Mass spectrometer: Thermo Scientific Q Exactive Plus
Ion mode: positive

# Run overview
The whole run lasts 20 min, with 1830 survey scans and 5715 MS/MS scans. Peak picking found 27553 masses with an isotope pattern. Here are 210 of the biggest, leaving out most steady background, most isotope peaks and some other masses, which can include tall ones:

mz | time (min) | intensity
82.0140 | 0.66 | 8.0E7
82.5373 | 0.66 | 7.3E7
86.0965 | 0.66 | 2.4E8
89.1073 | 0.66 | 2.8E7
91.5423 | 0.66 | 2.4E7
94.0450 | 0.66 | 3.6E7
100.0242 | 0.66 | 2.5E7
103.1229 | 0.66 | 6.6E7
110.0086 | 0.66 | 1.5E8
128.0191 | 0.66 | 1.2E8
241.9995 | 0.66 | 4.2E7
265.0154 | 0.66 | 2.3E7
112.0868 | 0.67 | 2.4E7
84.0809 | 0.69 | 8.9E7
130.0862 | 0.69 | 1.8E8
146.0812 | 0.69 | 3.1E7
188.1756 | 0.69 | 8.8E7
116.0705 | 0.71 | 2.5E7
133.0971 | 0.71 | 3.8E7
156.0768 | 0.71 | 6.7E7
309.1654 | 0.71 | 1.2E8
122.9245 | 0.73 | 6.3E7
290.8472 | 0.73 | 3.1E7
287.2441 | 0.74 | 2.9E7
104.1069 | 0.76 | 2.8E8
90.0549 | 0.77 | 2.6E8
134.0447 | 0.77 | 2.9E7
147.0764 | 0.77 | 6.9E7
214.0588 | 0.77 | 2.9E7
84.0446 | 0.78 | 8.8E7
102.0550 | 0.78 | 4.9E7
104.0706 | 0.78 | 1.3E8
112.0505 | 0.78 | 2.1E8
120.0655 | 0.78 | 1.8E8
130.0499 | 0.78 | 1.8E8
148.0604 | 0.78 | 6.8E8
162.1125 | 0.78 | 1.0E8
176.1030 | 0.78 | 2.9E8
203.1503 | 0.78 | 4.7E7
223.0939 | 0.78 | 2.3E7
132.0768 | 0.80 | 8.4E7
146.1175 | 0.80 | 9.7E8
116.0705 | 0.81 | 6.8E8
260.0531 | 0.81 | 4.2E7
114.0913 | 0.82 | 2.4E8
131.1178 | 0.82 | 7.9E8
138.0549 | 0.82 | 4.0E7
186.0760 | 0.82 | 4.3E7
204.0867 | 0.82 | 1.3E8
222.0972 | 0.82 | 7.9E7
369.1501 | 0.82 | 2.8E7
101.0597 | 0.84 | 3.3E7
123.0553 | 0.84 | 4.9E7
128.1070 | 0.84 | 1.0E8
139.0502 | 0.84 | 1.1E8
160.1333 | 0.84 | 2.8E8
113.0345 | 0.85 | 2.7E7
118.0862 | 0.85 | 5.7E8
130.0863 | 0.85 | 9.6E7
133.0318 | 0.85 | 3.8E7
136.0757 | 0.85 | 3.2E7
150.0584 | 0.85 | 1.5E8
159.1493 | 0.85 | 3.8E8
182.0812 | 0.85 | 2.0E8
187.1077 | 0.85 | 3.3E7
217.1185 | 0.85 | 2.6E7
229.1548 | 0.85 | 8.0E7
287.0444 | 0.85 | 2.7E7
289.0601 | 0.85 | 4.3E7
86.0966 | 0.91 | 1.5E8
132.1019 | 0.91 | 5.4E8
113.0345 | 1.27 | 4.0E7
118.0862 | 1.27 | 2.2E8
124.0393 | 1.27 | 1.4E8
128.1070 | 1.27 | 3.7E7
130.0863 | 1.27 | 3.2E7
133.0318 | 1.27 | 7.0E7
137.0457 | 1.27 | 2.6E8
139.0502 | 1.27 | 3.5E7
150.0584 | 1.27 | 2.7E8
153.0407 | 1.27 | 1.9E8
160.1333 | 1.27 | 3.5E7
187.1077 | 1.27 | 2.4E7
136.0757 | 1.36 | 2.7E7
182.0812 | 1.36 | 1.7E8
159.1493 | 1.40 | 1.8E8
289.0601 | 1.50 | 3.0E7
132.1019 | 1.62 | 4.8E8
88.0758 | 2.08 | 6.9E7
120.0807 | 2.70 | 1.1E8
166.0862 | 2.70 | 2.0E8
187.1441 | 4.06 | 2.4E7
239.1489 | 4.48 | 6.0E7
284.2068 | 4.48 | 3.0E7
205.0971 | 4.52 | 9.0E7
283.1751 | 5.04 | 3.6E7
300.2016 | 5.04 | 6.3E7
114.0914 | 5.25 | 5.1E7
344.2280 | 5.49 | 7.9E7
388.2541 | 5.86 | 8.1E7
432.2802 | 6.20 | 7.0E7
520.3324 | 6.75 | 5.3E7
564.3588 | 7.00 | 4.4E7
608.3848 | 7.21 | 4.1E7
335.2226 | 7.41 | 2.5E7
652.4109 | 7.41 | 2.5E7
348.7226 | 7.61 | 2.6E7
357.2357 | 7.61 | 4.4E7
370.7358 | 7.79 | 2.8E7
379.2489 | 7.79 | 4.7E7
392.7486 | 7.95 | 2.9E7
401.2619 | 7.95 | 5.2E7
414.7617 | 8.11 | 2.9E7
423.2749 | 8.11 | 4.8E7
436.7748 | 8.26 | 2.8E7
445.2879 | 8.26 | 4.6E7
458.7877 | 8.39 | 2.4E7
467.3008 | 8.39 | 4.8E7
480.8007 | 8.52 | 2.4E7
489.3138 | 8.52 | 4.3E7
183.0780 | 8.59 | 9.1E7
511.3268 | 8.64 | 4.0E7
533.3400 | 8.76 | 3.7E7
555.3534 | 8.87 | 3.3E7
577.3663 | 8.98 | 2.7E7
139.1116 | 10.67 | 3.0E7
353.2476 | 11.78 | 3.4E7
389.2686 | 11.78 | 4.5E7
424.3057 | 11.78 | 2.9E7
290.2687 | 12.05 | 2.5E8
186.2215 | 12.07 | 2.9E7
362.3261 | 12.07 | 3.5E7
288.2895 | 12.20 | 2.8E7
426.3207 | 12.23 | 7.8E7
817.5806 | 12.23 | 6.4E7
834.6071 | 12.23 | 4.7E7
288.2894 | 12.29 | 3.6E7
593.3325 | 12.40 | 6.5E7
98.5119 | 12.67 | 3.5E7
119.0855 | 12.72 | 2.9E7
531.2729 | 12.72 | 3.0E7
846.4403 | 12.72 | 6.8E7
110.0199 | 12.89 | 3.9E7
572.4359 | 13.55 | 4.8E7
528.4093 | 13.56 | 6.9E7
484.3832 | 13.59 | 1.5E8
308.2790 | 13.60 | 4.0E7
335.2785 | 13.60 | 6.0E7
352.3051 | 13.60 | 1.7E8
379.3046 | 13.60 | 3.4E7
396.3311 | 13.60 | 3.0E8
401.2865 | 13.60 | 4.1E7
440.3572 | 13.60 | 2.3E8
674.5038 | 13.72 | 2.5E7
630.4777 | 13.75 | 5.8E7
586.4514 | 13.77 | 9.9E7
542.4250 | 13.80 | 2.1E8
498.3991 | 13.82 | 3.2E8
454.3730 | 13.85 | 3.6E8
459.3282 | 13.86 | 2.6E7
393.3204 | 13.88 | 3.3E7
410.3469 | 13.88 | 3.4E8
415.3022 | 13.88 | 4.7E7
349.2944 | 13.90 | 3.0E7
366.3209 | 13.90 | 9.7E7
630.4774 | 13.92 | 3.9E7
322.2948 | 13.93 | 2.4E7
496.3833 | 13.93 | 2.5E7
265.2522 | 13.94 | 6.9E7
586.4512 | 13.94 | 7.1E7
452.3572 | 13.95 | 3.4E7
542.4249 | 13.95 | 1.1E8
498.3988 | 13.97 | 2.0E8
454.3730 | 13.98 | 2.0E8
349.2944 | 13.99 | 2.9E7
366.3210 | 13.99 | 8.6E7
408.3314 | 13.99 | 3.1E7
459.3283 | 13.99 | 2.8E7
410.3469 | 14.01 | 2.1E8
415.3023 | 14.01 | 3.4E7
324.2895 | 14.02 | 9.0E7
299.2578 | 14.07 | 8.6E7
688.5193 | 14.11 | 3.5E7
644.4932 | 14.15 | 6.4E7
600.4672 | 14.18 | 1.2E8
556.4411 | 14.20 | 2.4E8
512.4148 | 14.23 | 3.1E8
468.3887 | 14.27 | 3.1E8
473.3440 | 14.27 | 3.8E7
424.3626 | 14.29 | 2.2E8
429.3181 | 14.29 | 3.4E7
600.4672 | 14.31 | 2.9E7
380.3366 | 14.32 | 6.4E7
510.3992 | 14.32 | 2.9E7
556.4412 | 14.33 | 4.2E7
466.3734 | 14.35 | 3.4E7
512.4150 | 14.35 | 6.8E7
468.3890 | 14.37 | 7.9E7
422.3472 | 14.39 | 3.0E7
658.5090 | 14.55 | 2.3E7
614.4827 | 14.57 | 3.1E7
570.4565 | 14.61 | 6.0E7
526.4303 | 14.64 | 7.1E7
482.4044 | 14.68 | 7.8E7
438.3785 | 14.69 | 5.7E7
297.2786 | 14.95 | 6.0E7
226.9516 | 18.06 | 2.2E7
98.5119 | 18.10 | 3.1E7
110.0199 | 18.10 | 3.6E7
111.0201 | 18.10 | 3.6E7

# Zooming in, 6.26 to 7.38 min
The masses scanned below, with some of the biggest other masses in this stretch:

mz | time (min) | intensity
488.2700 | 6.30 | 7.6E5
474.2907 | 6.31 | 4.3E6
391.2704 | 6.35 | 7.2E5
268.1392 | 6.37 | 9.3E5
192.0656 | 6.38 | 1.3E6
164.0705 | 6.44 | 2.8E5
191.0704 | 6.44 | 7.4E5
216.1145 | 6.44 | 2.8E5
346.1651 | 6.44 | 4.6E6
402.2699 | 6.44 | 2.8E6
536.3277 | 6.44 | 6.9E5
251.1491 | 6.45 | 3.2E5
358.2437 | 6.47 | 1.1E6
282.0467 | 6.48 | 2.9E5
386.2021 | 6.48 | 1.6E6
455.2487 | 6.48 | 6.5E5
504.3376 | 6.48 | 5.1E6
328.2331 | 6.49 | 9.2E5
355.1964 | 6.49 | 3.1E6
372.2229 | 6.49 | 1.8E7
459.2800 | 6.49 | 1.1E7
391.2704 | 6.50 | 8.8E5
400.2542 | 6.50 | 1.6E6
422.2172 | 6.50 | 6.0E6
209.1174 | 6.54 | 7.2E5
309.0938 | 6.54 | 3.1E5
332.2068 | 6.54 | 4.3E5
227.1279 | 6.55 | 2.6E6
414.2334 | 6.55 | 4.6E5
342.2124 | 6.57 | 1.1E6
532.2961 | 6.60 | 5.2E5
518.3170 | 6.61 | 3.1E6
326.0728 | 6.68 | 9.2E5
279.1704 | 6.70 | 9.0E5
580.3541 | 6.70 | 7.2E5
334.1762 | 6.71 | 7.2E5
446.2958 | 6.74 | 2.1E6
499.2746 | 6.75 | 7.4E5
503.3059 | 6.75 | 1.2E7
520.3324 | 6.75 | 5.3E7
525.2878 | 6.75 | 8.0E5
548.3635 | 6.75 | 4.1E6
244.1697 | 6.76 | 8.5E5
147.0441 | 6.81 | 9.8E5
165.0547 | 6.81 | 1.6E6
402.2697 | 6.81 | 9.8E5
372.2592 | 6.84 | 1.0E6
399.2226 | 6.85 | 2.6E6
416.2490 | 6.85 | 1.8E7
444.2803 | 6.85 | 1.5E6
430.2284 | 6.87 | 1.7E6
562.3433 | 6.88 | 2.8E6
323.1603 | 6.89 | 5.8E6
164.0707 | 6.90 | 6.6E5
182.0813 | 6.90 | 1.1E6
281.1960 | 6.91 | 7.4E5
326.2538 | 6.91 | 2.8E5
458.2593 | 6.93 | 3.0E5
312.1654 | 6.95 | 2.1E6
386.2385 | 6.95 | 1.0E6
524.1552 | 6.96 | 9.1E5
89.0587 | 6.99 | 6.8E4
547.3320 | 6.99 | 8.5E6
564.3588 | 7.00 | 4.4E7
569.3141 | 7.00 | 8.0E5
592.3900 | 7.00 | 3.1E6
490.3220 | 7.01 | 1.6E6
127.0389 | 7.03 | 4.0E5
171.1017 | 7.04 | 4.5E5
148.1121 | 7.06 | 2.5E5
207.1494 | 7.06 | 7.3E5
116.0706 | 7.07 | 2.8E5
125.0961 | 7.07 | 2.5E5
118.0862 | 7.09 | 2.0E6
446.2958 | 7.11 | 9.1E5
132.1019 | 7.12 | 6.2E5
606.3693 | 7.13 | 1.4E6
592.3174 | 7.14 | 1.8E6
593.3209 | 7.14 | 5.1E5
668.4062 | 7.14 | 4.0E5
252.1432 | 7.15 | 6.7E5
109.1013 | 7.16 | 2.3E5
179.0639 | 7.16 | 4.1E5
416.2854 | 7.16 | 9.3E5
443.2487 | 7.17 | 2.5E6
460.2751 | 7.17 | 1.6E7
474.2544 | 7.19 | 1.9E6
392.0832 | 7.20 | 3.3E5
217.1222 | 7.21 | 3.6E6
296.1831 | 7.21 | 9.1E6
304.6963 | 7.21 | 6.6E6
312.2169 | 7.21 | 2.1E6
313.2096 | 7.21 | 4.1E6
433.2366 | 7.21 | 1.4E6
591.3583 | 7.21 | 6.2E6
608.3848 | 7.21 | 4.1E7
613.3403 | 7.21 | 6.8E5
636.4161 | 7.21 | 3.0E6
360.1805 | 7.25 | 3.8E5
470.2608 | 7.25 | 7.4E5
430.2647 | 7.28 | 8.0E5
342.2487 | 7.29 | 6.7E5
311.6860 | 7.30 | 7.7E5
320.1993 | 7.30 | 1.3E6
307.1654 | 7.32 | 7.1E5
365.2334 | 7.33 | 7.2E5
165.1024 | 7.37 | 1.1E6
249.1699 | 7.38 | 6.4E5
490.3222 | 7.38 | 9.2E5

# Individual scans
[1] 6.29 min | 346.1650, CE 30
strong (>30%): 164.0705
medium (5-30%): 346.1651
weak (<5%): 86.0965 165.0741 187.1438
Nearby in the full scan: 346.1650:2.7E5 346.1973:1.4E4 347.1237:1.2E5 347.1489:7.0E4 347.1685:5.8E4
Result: Likely Tretoquinol, COc1cc(CC2NCCc3cc(O)c(O)cc32)cc(OC)c1OC (C19H23NO5, [M+H]+). (p = 0.72). Likely class: Isoquinolines and derivatives.
Annotated peaks:
- 164.0705 C9H10NO2+ from *C1NCCc2cc(O)c(O)cc21
- 346.1651 C19H24NO5+ (precursor)
Chance of each structure for C19H23NO5 [M+H]+:
- Tretoquinol, COc1cc(CC2NCCc3cc(O)c(O)cc32)cc(OC)c1OC: 0.72
- COc1cc(CC2CNCc3cc(O)c(O)cc32)cc(OC)c1OC: 0.07
- COc1cc(OC)c(OC)cc1CC1NCCc2cc(O)c(O)cc21: 0.03
- not listed: 0.18

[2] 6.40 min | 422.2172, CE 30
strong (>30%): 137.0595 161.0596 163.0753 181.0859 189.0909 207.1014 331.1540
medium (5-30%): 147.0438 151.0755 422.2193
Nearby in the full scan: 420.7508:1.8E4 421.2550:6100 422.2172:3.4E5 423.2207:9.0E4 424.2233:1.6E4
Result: Ion C22H32NO7+, likely [M+NH4]+ of C22H28O7; structure open. (p = 0.95).
Annotated peaks:
- 137.0595 C8H9O2+
- 147.0438 C9H7O2+
- 151.0755 C9H11O2+
- 161.0596 C10H9O2+
- 163.0753 C10H11O2+
- 181.0859 C10H13O3+
- 189.0909 C12H13O2+
- 207.1014 C12H15O3+
- 331.1540 C19H23O5+
- 422.2193 C22H32NO7+ (precursor)

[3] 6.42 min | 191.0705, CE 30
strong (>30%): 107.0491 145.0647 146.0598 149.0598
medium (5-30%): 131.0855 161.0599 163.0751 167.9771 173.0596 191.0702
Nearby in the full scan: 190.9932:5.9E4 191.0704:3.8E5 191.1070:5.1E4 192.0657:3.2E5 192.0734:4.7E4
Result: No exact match. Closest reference: 4-oxo-5-phenylpentanoic acid, O=C(O)CCC(=O)Cc1ccccc1 ([M+H-H2O]+ 175.0754), shifted by +15.9949 (+O). 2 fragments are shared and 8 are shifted. That gives C11H11O3+. The scaffold is a hypothesis.
Annotated peaks:
- 107.0491 C7H7O+
- 145.0647 C10H9O+
- 149.0598 C9H9O2+
- 161.0599 C10H9O2+
- 163.0751 C10H11O2+
- 173.0596 C11H9O2+
- 191.0702 C11H11O3+ (precursor)

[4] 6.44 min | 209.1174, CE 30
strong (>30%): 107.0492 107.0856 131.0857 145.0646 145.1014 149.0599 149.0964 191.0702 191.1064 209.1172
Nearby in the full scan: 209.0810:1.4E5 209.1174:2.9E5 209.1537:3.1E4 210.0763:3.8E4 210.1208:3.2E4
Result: Level 4: C12H17O3+.
Annotated peaks:
- 107.0492 C7H7O+
- 107.0856 C8H11+
- 131.0857 C10H11+
- 145.0646 C10H9O+
- 145.1014 C11H13+
- 149.0599 C9H9O2+
- 149.0964 C10H13O+
- 191.1064 C12H15O2+
- 209.1172 C12H17O3+ (precursor)

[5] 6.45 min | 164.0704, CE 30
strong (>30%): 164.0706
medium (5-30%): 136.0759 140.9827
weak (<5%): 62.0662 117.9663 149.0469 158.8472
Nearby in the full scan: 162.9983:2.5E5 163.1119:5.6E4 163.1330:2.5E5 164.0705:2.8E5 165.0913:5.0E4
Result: Comes out with scan 1, which has this ion among its fragments, so it may be a piece formed before the scan. Going by this scan only: Composition C9H10NO2+; not identified further. This ion alone may not settle the call.

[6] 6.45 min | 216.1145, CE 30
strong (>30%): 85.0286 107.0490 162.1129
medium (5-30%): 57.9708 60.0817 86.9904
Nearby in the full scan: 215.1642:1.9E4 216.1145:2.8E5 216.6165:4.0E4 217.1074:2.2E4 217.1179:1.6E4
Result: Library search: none. No formula scored well. Small ions: 107.0490 C7H7O+.

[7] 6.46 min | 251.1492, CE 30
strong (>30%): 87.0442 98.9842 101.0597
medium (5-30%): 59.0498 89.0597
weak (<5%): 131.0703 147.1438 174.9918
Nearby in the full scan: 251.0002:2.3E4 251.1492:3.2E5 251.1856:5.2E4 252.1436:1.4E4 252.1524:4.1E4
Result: Ion C11H23O6+, likely [M+H]+ of C11H22O6; structure open. (p = 0.94).
Annotated peaks:
- 59.0498 C3H7O+
- 87.0442 C4H7O2+
- 89.0597 C4H9O2+
- 101.0597 C5H9O2+

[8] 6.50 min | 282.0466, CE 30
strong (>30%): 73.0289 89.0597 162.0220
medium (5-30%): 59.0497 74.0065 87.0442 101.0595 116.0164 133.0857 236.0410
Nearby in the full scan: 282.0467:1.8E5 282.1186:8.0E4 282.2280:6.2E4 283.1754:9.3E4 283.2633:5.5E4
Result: Best formula C9H15NO5S2 as [M+H]+; not identified further.
Annotated peaks:
- 59.0497 C3H7O+
- 73.0289 C3H5O2+
- 74.0065 C2H4NS+
- 87.0442 C4H7O2+
- 89.0597 C4H9O2+
- 101.0595 C5H9O2+
- 116.0164 C4H6NOS+
- 162.0220 C5H8NO3S+
- 236.0410 C8H14NO3S2+

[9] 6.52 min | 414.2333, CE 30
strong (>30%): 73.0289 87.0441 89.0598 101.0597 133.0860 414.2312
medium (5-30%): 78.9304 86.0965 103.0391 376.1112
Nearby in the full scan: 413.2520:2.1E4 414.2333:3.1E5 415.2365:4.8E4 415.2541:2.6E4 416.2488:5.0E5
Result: The ion is best explained as C17H36NO10+.
Annotated peaks:
- 73.0289 C3H5O2+
- 87.0441 C4H7O2+
- 89.0598 C4H9O2+
- 101.0597 C5H9O2+
- 103.0391 C4H7O3+
- 414.2312 C17H36NO10+ (precursor)

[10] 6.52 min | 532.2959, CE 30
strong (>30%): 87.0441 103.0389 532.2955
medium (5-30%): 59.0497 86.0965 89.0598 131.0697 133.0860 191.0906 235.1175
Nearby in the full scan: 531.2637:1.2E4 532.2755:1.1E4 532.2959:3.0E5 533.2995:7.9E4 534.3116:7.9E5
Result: Composition C22H46NO13+; not identified further. (p = 0.93).
Annotated peaks:
- 59.0497 C3H7O+
- 87.0441 C4H7O2+
- 89.0598 C4H9O2+
- 103.0389 C4H7O3+
- 131.0697 C6H11O3+
- 191.0906 C8H15O5+
- 235.1175 C10H19O6+
- 532.2955 C22H46NO13+ (precursor)

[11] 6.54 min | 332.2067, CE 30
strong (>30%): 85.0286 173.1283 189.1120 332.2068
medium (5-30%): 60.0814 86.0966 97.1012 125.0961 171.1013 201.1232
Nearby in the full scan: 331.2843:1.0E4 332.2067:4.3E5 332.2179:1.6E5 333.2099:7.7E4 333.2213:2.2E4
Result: acylcarnitine; CAR 9:1;O2; C16H29NO6; [M+H]+.
Annotated peaks:
- 60.0814 C3H10N+
- 85.0286 C4H5O2+
- 86.0966 C5H12N+
- 97.1012 C7H13+
- 125.0961 C8H13O+
- 171.1013 C9H15O3+
- 189.1120 C9H17O4+
- 332.2068 C16H30NO6+ (precursor)

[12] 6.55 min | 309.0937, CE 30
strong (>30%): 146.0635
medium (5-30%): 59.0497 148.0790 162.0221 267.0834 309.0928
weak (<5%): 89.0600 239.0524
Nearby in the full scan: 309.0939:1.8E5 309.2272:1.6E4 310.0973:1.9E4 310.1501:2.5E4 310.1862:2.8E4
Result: Best ion formula, uncertain: C11H21N2O4S2+. (p = 0.71).
Annotated peaks:
- 59.0497 C3H7O+
- 146.0635 C6H12NOS+
- 148.0790 C6H14NOS+
- 162.0221 C5H8NO3S+
- 239.0524 C7H15N2O3S2+
- 267.0834 C9H19N2O3S2+
- 309.0928 C11H21N2O4S2+ (precursor)
Chance of each structure for C11H20N2O4S2 [M+H]+:
- CCC(CSSCC(NC(C)=O)C(=O)O)NC(C)=O: 0.39
- not listed: 0.61

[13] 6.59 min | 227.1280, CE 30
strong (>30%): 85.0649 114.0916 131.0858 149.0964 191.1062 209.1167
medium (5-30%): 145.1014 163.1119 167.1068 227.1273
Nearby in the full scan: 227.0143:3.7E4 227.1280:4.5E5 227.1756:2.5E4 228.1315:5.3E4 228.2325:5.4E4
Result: Likely 12-hydroxyjasmonic acid, O=C(O)CC1CCC(=O)C1CC=CCCO (C12H18O4, [M+H]+). (p = 0.71). Likely class: Fatty Acyls.
Annotated peaks:
- 85.0649 C5H9O+ from *CC=CCCO
- 131.0858 C10H11+
- 145.1014 C11H13+
- 149.0964 C10H13O+
- 163.1119 C11H15O+
- 167.1068 C10H15O2+ from *C1CCC(=O)C1CC=CCCO
- 191.1062 C12H15O2+
- 209.1167 C12H17O3+
- 227.1273 C12H19O4+ (precursor)
Chance of each structure for C12H18O4 [M+H]+:
- 12-hydroxyjasmonic acid, O=C(O)CC1CCC(=O)C1CC=CCCO: 0.71
- 5-[2-(5-acetyloxolan-2-yl)ethyl]oxolan-2-one, CC(=O)C1CCC(CCC2CCC(=O)O2)O1: 0.03
- not listed: 0.26

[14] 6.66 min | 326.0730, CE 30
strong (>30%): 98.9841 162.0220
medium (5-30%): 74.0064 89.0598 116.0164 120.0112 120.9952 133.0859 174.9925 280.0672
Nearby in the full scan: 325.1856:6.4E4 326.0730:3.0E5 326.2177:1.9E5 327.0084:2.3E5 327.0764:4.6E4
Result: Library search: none. No formula scored well. Small ions: 89.0598 C4H9O2+.

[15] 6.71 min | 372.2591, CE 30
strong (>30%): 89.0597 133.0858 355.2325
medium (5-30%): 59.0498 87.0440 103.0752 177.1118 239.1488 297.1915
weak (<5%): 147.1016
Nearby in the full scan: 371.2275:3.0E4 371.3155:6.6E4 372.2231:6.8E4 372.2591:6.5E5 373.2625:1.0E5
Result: Ion C16H38NO8+, likely [M+NH4]+ of C16H34O8; structure open. (p = 0.97). Likely class: Organooxygen compounds.
Annotated peaks:
- 59.0498 C3H7O+
- 87.0440 C4H7O2+
- 89.0597 C4H9O2+
- 103.0752 C5H11O2+
- 147.1016 C7H15O3+
- 177.1118 C8H17O4+
- 239.1488 C10H23O6+
- 297.1915 C13H29O7+
- 355.2325 C16H35O8+
Chance of each structure for C16H34O8 [M+NH4]+:
- COCCOCCOCCOCCOCCOCCOCCOC: 0.08
- CC(O)COC(C)COCCOCCOCCOCCOCCO (in silico): 0.06
- OCCCOCCOCCOCCOCCOCCOCCCO: 0.04
- not listed: 0.82

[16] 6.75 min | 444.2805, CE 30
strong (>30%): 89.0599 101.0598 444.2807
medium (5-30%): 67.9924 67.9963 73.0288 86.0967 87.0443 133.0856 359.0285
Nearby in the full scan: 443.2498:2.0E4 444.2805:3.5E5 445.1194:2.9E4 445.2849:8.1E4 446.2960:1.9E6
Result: Ion C19H42NO10+, likely [M+NH4]+ of C19H38O10; structure open. (p = 0.95).
Annotated peaks:
- 73.0288 C3H5O2+
- 87.0443 C4H7O2+
- 89.0599 C4H9O2+
- 101.0598 C5H9O2+
- 444.2807 C19H42NO10+ (precursor)
Chance of each structure for C19H38O10 [M+NH4]+:
- CCOC(=O)CCOCCOCCOCCOCCOCCOCCOCCO: 0.18
- OCCOCCOCCOCCOCCOCCOCCOCCOCC1CO1: 0.07
- CC(=O)COCCOCCOCCOCCOCCOCCOCCOCCO (in silico): 0.04
- CCC(=O)OCCOCCOCCOCCOCCOCCOCCOCCO (in silico): 0.03
- not listed: 0.68

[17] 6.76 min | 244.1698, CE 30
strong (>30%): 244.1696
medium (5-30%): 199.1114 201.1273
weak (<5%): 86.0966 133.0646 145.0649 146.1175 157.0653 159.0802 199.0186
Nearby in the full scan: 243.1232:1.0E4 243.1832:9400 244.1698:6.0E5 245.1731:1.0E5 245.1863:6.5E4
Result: Ion C16H22NO+, likely [M+H]+ of C16H21NO; structure open. (p = 0.97). Likely class: Morphinans.
Annotated peaks:
- 86.0966 C5H12N+
- 133.0646 C9H9O+
- 145.0649 C10H9O+
- 157.0653 C11H9O+
- 159.0802 C11H11O+
- 199.1114 C14H15O+
- 201.1273 C14H17O+
- 244.1696 C16H22NO+ (precursor)
Chance of each structure for C16H21NO [M+H]+:
- O=C1C=CC2=C(C1)C13CCCCC1C(C2)NCC3: 0.46
- Oc1ccc2c(c1)C13CCCCC1(CCN3)CC2: 0.17
- O=C1CC=CC2=C1CC1NCCC23CCCCC13: 0.14
- not listed: 0.23

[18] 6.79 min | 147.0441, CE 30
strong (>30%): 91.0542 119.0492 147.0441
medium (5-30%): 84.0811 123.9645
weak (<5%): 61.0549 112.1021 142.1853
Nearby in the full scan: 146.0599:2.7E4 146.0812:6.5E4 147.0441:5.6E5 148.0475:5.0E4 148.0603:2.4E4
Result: Composition C9H7O2+; not identified further. (p = 1.00).
Annotated peaks:
- 91.0542 C7H7+
- 119.0492 C8H7O+
- 147.0441 C9H7O2+ (precursor)

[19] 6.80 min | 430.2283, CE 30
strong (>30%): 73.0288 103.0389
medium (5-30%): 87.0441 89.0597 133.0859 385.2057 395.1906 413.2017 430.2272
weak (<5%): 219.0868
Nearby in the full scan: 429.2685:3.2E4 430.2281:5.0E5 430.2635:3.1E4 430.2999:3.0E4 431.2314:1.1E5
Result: Ion C17H36NO11+, likely [M+NH4]+ of C17H32O11; structure open. (p = 0.73). Likely class: Carboxylic acids and derivatives.
Annotated peaks:
- 73.0288 C3H5O2+
- 87.0441 C4H7O2+
- 89.0597 C4H9O2+
- 103.0389 C4H7O3+
- 219.0868 C9H15O6+
- 385.2057 C16H33O10+
- 395.1906 C17H31O10+
- 413.2017 C17H33O11+
- 430.2272 C17H36NO11+ (precursor)
Chance of each structure for C17H32O11 [M+NH4]+:
- O=COCCOCCOCCOCCOCCOCCOCCOCC(=O)O (in silico): 0.09
- COC(=O)COCCOCCOCCOCCOCCOCCOCC(=O)O: 0.04
- not listed: 0.87

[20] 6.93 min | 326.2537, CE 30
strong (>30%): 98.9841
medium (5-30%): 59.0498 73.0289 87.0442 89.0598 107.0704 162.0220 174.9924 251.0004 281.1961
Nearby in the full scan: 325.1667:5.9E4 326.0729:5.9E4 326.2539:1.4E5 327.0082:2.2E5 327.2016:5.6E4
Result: Best ion formula, uncertain: C15H36NO6+. This spectrum alone may not be enough to confirm it. Much of the strong signal is not assigned to this ion. The spectrum may be mixed.

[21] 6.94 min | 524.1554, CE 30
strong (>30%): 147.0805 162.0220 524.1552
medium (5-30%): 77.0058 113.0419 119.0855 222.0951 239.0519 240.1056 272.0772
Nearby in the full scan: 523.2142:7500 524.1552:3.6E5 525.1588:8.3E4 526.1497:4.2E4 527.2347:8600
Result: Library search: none. Formula candidates: C19H30N3O12S+, score 0.49. Small ions: 119.0855 C9H11+.

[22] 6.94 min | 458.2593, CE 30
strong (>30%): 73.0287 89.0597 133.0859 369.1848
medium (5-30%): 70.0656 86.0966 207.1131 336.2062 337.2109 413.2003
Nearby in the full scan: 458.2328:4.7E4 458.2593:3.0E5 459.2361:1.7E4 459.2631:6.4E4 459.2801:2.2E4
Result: Ion C19H40NO11+, likely [M+H]+ of C19H39NO11; structure open. (p = 0.71).
Annotated peaks:
- 70.0656 C4H8N+
- 73.0287 C3H5O2+
- 86.0966 C5H12N+
- 89.0597 C4H9O2+
- 413.2003 C17H33O11+
Chance of each structure for C19H39NO11 [M+H]+:
- NOCCOCCOCCOCCOCCOCCOCCOCCOCCC(=O)O: 0.49
- not listed: 0.51

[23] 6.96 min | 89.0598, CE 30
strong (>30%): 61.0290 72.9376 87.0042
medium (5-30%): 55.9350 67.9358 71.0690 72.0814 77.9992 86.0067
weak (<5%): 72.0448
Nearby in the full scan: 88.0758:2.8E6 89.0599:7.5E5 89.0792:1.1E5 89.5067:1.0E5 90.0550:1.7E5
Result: Best ion formula, uncertain: C4H9O2+. Possibly formed in the source. Much of the strong signal is not assigned to this ion.

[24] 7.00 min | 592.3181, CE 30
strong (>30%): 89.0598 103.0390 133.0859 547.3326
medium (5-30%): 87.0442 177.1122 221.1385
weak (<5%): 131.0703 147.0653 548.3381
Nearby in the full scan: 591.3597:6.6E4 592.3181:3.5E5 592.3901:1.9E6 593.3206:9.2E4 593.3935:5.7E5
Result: Best ion formula, uncertain: C24H50NO15+. (p = 0.64) The spectrum may be mixed.
Annotated peaks:
- 87.0442 C4H7O2+
- 89.0598 C4H9O2+
- 103.0390 C4H7O3+
- 131.0703 C6H11O3+
- 147.0653 C6H11O4+
- 177.1122 C8H17O4+
- 221.1385 C10H21O5+

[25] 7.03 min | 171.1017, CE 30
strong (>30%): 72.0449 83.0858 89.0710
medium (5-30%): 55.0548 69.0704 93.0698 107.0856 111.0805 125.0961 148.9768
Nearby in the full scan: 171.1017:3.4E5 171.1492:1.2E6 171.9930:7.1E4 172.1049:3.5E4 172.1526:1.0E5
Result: Composition C9H15O3+; not identified further. This ion alone may not settle the call. The spectrum may be mixed.

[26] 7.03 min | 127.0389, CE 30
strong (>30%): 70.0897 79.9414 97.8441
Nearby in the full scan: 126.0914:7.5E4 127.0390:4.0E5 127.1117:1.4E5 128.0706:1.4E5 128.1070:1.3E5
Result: Best ion formula, uncertain: C6H7O3+. This ion alone may not settle the call. Much of the strong signal is not assigned to this ion.

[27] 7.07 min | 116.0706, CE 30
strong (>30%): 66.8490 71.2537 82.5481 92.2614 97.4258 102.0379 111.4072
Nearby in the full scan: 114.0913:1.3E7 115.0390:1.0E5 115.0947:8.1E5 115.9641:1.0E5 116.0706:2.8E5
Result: Best ion formula, uncertain: C5H10NO2+. This scan alone may not settle the call. Much of the strong signal is not assigned to this ion.

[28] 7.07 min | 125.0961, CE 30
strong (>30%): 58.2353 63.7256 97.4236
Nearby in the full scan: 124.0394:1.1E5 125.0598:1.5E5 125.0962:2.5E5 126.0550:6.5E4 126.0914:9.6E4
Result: Best ion formula, uncertain: C8H13O+. Possibly formed in the source. Much of the strong signal is not assigned to this ion.

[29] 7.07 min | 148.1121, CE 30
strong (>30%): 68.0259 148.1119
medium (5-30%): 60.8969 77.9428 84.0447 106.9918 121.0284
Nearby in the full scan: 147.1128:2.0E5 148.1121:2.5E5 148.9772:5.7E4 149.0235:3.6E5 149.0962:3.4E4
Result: Composition C10H14N+; not identified further. Possibly formed in the source.

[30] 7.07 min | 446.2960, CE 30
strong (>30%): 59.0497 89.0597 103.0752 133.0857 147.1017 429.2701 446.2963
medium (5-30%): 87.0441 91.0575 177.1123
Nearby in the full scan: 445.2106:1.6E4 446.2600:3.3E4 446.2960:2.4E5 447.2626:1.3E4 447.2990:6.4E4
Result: Likely nonaethylene glycol monomethyl ether, COCCOCCOCCOCCOCCOCCOCCOCCOCCO (C19H40O10, [M+NH4]+). (p = 0.73). Likely class: Organooxygen compounds.
Annotated peaks:
- 59.0497 C3H7O+
- 87.0441 C4H7O2+
- 89.0597 C4H9O2+
- 103.0752 C5H11O2+ from *CCOCCOC
- 147.1017 C7H15O3+ from *CCOCCOCCOC
- 177.1123 C8H17O4+
- 429.2701 C19H41O10+
- 446.2963 C19H44NO10+ (precursor)
Chance of each structure for C19H40O10 [M+NH4]+:
- nonaethylene glycol monomethyl ether, COCCOCCOCCOCCOCCOCCOCCOCCOCCO: 0.73
- not listed: 0.27

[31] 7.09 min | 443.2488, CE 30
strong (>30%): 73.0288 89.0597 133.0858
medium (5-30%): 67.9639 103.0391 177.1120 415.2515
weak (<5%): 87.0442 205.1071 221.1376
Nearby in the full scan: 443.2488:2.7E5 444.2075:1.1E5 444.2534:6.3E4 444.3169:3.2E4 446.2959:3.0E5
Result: Ion C19H39O11+, likely [M+H]+ of C19H38O11; structure open. (p = 0.75).
Annotated peaks:
- 73.0288 C3H5O2+
- 87.0442 C4H7O2+
- 89.0597 C4H9O2+
- 103.0391 C4H7O3+
- 177.1120 C8H17O4+
- 205.1071 C9H17O5+
Chance of each structure for C19H38O11 [M+H]+:
- O=COCCOCCOCCOCCOCCOCCOCCOCCOCCO (in silico): 0.17
- O=C(O)CCOCCOCCOCCOCCOCCOCCOCCOCCO: 0.05
- not listed: 0.78

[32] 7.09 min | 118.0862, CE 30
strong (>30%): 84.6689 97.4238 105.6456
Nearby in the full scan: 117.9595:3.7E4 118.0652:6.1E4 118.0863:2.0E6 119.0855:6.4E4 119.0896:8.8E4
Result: Best ion formula, uncertain: C5H12NO2+. This scan alone may not settle the call. Much of the strong signal is not assigned to this ion.

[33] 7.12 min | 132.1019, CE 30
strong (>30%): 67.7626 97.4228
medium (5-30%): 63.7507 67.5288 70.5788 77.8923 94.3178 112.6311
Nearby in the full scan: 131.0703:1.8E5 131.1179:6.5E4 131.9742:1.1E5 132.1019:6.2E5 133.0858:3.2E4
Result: Composition C6H14NO2+; not identified further. This scan alone may not settle the call. Much of the strong signal is not assigned to this ion.

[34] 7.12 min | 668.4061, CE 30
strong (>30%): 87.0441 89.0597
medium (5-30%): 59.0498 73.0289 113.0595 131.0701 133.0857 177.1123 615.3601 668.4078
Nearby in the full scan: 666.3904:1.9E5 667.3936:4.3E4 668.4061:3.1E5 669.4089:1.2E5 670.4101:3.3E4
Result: Best ion formula, uncertain: C28H62NO16+. This ion alone may not settle the call. (p = 0.66).
Annotated peaks:
- 59.0498 C3H7O+
- 73.0289 C3H5O2+
- 87.0441 C4H7O2+
- 89.0597 C4H9O2+
- 113.0595 C6H9O2+
- 131.0701 C6H11O3+
- 177.1123 C8H17O4+
- 615.3601 C28H55O14+
- 668.4078 C28H62NO16+ (precursor)

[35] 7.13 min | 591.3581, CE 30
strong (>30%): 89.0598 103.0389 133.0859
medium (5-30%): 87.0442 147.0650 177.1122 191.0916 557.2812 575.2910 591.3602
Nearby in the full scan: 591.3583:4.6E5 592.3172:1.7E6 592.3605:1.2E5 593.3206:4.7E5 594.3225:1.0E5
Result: [M+H]+ of C26H54O14; best candidate, uncertain: HO-PEG13-OH, OCCOCCOCCOCCOCCOCCOCCOCCOCCOCCOCCOCCOCCO. (p = 0.67). Likely class: Organooxygen compounds.
Annotated peaks:
- 87.0442 C4H7O2+
- 89.0598 C4H9O2+
- 103.0389 C4H7O3+
- 147.0650 C6H11O4+
- 177.1122 C8H17O4+
- 191.0916 C8H15O5+
- 591.3602 C26H55O14+ (precursor)
Chance of each structure for C26H54O14 [M+H]+:
- HO-PEG13-OH, OCCOCCOCCOCCOCCOCCOCCOCCOCCOCCOCCOCCOCCO: 0.67
- not listed: 0.33

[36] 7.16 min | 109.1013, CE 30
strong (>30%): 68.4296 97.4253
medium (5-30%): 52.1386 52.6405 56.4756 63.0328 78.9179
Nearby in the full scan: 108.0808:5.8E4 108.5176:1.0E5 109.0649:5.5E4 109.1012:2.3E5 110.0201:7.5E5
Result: Best ion formula, uncertain: C8H13+. Possibly formed in the source. Much of the strong signal is not assigned to this ion. The spectrum may be mixed.

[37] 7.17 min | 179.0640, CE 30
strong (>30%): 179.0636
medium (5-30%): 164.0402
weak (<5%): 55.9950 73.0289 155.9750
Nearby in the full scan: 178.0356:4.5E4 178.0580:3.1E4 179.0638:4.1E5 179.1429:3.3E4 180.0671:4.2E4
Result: Best ion formula, uncertain: C9H11N2S+. (p = 0.58).
Annotated peaks:
- 164.0402 C8H8N2S+•
- 179.0636 C9H11N2S+ (precursor)

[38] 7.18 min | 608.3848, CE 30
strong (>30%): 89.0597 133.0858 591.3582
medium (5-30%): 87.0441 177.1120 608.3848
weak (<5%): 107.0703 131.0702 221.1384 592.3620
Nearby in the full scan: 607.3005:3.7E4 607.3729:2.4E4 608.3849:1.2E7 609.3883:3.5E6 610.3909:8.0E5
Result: Comes out with scan 35, and together they fit one molecule, C26H54O14, as [M+H]+ there and [M+NH4]+ here. HO-PEG13-OH, C26H54O14, [M+NH4]+, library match (level 2). SMILES O(CCOCCOCCOCCO)CCOCCOCCOCCOCCOCCOCCOCCOCCO.
Annotated peaks:
- 87.0441 C4H7O2+
- 89.0597 C4H9O2+ from *CCOCCO
- 177.1120 C8H17O4+ from *CCOCCOCCOCCO
- 221.1384 C10H21O5+ from *CCOCCOCCOCCOCCO
- 608.3848 C26H58NO14+ (precursor)

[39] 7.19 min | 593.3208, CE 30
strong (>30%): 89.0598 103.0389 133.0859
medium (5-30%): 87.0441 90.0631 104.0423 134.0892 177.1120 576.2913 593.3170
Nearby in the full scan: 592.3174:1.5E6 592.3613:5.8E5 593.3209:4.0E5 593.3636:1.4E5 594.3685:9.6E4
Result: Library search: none. No formula scored well. Small ions: 103.0389 C4H7O3+, 89.0598 C4H9O2+, 87.0441 C4H7O2+.

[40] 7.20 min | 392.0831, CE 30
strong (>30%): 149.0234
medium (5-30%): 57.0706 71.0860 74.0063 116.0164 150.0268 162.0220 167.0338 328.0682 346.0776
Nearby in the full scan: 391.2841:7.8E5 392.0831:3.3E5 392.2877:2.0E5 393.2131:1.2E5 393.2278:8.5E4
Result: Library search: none. Formula candidates: C18H19ClN3O3S+, score 0.64. The first would be C18H18ClN3O3S as [M+H]+. Under C18H19ClN3O3S+: fragments: 346.0776 C17H17ClN3OS+, 328.0682 C17H15ClN3S+, 162.0220 C5H8NO3S+, 149.0234 C8H5O3+, 116.0164 C4H6NOS+, 74.0063 C2H4NS+, 71.0860 C5H11+, 57.0706 C4H9+. Mass differences fit CH2O2 to 346.0776.

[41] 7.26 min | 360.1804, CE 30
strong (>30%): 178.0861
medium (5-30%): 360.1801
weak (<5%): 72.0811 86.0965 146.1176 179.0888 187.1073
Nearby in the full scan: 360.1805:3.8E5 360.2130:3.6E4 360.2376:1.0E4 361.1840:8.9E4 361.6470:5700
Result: Formula only (level 4): ion C20H26NO5+; adduct uncertain.
Annotated peaks:
- 178.0861 C10H12NO2+
- 360.1801 C20H26NO5+ (precursor)

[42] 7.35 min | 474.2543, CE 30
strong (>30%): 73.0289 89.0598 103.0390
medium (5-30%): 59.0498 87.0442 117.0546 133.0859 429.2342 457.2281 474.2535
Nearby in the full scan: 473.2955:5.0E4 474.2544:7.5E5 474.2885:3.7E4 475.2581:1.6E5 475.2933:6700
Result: Ion C19H40NO12+, likely [M+NH4]+ of C19H36O12; structure open. (p = 0.89). Likely class: Carboxylic acids and derivatives.
Annotated peaks:
- 59.0498 C3H7O+
- 73.0289 C3H5O2+
- 87.0442 C4H7O2+
- 89.0598 C4H9O2+
- 103.0390 C4H7O3+
- 117.0546 C5H9O3+
- 429.2342 C18H37O11+
- 457.2281 C19H37O12+
- 474.2535 C19H40NO12+ (precursor)
Chance of each structure for C19H36O12 [M+NH4]+:
- O=COCCOCCOCCOCCOCCOCCOCCOCCOCC(=O)O (in silico): 0.16
- not listed: 0.84

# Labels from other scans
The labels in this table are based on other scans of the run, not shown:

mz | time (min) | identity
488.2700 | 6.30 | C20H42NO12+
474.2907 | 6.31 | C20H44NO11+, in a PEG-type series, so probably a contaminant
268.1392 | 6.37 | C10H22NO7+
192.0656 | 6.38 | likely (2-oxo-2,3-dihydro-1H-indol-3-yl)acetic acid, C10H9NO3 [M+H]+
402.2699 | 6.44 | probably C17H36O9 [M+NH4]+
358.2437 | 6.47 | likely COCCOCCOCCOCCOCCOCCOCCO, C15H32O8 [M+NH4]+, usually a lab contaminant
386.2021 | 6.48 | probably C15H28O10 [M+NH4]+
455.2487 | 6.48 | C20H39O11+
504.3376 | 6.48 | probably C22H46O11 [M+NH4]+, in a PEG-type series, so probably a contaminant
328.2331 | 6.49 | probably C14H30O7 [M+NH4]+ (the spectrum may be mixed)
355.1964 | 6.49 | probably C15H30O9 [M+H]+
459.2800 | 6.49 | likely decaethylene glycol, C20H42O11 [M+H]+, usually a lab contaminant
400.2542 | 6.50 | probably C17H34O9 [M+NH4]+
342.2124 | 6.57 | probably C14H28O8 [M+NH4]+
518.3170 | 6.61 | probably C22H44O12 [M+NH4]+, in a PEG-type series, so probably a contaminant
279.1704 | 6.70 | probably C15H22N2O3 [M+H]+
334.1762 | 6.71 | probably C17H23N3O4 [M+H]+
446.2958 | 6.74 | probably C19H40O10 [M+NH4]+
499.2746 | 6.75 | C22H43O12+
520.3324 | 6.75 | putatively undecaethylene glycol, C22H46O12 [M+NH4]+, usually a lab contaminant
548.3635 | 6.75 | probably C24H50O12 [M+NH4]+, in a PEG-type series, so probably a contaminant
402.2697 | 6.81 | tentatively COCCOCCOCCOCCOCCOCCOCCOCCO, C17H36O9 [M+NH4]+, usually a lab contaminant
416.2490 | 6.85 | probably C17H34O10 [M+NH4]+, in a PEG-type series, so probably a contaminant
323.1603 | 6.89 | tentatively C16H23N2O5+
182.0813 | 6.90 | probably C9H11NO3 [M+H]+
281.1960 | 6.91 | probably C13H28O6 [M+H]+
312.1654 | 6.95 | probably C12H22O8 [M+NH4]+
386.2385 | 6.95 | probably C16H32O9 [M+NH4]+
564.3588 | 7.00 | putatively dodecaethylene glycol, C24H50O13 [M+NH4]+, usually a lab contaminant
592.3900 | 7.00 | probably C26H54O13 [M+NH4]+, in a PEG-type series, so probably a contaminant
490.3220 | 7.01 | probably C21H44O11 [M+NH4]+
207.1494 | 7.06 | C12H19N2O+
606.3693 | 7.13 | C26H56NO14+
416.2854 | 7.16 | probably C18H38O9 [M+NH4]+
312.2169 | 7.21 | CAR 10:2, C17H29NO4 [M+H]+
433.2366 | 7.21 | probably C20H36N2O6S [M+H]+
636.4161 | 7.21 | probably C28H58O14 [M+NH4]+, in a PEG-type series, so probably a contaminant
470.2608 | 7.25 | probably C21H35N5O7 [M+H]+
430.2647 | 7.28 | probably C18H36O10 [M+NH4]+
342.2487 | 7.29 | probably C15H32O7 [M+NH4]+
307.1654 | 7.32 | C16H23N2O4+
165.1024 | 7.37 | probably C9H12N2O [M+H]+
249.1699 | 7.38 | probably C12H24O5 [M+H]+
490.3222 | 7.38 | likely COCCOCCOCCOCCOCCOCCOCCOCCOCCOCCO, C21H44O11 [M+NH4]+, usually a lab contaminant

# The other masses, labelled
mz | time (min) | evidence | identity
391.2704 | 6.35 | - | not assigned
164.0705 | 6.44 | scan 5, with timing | C9H10NO2+, probably an in-source fragment of the molecule that gives 346.1651 (likely Tretoquinol)
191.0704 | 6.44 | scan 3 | C11H11O3+
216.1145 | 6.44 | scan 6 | not assigned
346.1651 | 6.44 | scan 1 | likely Tretoquinol, C19H23NO5 [M+H]+
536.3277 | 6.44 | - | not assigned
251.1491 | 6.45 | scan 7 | probably C11H22O6 [M+H]+
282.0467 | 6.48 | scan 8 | probably C9H15NO5S2 [M+H]+
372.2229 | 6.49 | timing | probably [M+NH4]+ of the molecule that gives 355.1964 (C15H30O9)
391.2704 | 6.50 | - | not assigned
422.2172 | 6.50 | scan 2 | probably C22H28O7 [M+NH4]+
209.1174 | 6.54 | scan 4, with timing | probably [M+H-H2O]+ of the molecule that gives 227.1279 (likely 12-hydroxyjasmonic acid)
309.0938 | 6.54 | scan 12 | tentatively C11H21N2O4S2+
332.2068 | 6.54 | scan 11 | CAR 9:1;O2, C16H29NO6 [M+H]+
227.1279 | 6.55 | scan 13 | likely 12-hydroxyjasmonic acid, C12H18O4 [M+H]+
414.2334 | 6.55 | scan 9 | C17H36NO10+
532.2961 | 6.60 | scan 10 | C22H46NO13+
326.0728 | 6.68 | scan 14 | not assigned
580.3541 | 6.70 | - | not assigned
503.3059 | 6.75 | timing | probably [M+H]+ of the molecule that gives 520.3324 (putatively undecaethylene glycol), usually a lab contaminant
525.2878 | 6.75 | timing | probably [M+Na]+ of the molecule that gives 520.3324 (putatively undecaethylene glycol), usually a lab contaminant
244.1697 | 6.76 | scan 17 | probably C16H21NO [M+H]+
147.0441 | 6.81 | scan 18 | C9H7O2+
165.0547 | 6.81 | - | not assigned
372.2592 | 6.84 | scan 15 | probably C16H34O8 [M+NH4]+
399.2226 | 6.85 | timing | probably [M+H]+ of the molecule that gives 416.2490 (C17H34O10), in a PEG-type series, so probably a contaminant
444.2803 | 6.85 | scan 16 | probably C19H38O10 [M+NH4]+
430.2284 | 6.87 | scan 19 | probably C17H32O11 [M+NH4]+
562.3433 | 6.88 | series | likely an ethoxylated polymer, in a series 44.026 Da apart in neutral mass
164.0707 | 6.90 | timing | probably [M+H-H2O]+ of the molecule that gives 182.0813 (C9H11NO3)
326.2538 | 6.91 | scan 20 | tentatively C15H36NO6+ (the spectrum may be mixed)
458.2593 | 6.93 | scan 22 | probably C19H39NO11 [M+H]+
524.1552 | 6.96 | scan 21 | not assigned
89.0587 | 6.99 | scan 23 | tentatively C4H9O2+ (the spectrum may be mixed)
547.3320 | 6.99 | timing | probably [M+H]+ of the molecule that gives 564.3588 (putatively dodecaethylene glycol), usually a lab contaminant
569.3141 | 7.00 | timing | probably [M+Na]+ of the molecule that gives 564.3588 (putatively dodecaethylene glycol), usually a lab contaminant
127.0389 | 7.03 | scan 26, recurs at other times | tentatively C6H7O3+ (the spectrum may be mixed) (perhaps background, or a peak's tail)
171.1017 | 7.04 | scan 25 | probably C9H15O3+ (the spectrum may be mixed)
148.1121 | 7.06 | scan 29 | probably C10H14N+
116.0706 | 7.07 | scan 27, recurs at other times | tentatively C5H10NO2+ (the spectrum may be mixed) (perhaps background, or a peak's tail)
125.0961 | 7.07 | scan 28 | tentatively C8H13O+ (the spectrum may be mixed)
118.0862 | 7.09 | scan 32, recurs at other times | tentatively C5H12NO2+ (the spectrum may be mixed) (perhaps background, or a peak's tail)
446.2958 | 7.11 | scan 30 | likely nonaethylene glycol monomethyl ether, C19H40O10 [M+NH4]+, usually a lab contaminant
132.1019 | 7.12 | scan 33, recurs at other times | probably C6H14NO2+ (the spectrum may be mixed) (perhaps background, or a peak's tail)
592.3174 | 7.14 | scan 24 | tentatively C24H50NO15+ (the spectrum may be mixed)
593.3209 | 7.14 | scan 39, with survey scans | probably an isotope peak of 592.3174
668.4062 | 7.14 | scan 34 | tentatively C28H62NO16+
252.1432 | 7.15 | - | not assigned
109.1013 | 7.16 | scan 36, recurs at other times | tentatively C8H13+ (the spectrum may be mixed) (perhaps background, or a peak's tail)
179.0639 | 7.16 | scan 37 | tentatively C9H11N2S+
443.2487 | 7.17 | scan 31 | probably C19H38O11 [M+H]+
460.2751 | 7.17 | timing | probably [M+NH4]+ of the molecule that gives 443.2487 (C19H38O11)
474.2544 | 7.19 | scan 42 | probably C19H36O12 [M+NH4]+
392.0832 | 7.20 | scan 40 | not assigned
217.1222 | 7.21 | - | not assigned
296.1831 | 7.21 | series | likely an ethoxylated polymer, in a series 44.026 Da apart in neutral mass
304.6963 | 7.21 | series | likely an ethoxylated polymer, in a series 44.026 Da apart in neutral mass
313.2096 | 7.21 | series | likely an ethoxylated polymer, in a series 44.026 Da apart in neutral mass
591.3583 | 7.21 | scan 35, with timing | probably [M+H]+ of the molecule that gives 608.3848 (putatively HO-PEG13-OH), usually a lab contaminant
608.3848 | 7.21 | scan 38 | putatively HO-PEG13-OH, C26H54O14 [M+NH4]+, usually a lab contaminant
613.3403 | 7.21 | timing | probably [M+Na]+ of the molecule that gives 608.3848 (putatively HO-PEG13-OH), usually a lab contaminant
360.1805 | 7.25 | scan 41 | C20H26NO5+
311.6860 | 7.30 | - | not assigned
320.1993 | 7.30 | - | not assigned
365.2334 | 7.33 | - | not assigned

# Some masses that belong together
- At 6.44 min, 2 masses probably come from one molecule, likely Tretoquinol (C19H23NO5): 346.1651 [M+H]+ and 164.0705 fragment.
- At 6.49 min, 2 masses probably come from one molecule, C15H30O9: 355.1964 [M+H]+ and 372.2229 [M+NH4]+.
- At 6.55 min, 2 masses probably come from one molecule, likely 12-hydroxyjasmonic acid (C12H18O4): 227.1279 [M+H]+ and 209.1174 [M+H-H2O]+.
- At 6.75 min, 3 masses probably come from one molecule, putatively undecaethylene glycol (C22H46O12), usually a lab contaminant: 520.3324 [M+NH4]+, 503.3059 [M+H]+ and 525.2878 [M+Na]+.
- At 6.85 min, 2 masses probably come from one molecule, C17H34O10, in a PEG-type series, so probably a contaminant: 416.2490 [M+NH4]+ and 399.2226 [M+H]+.
- At 6.90 min, 2 masses probably come from one molecule, C9H11NO3: 182.0813 [M+H]+ and 164.0707 [M+H-H2O]+.
- At 7.00 min, 3 masses probably come from one molecule, putatively dodecaethylene glycol (C24H50O13), usually a lab contaminant: 564.3588 [M+NH4]+, 547.3320 [M+H]+ and 569.3141 [M+Na]+.
- At 7.17 min, 2 masses probably come from one molecule, C19H38O11: 443.2487 [M+H]+ and 460.2751 [M+NH4]+.
- At 7.21 min, 3 masses probably come from one molecule, putatively HO-PEG13-OH (C26H54O14), usually a lab contaminant: 608.3848 [M+NH4]+, 591.3583 [M+H]+ and 613.3403 [M+Na]+.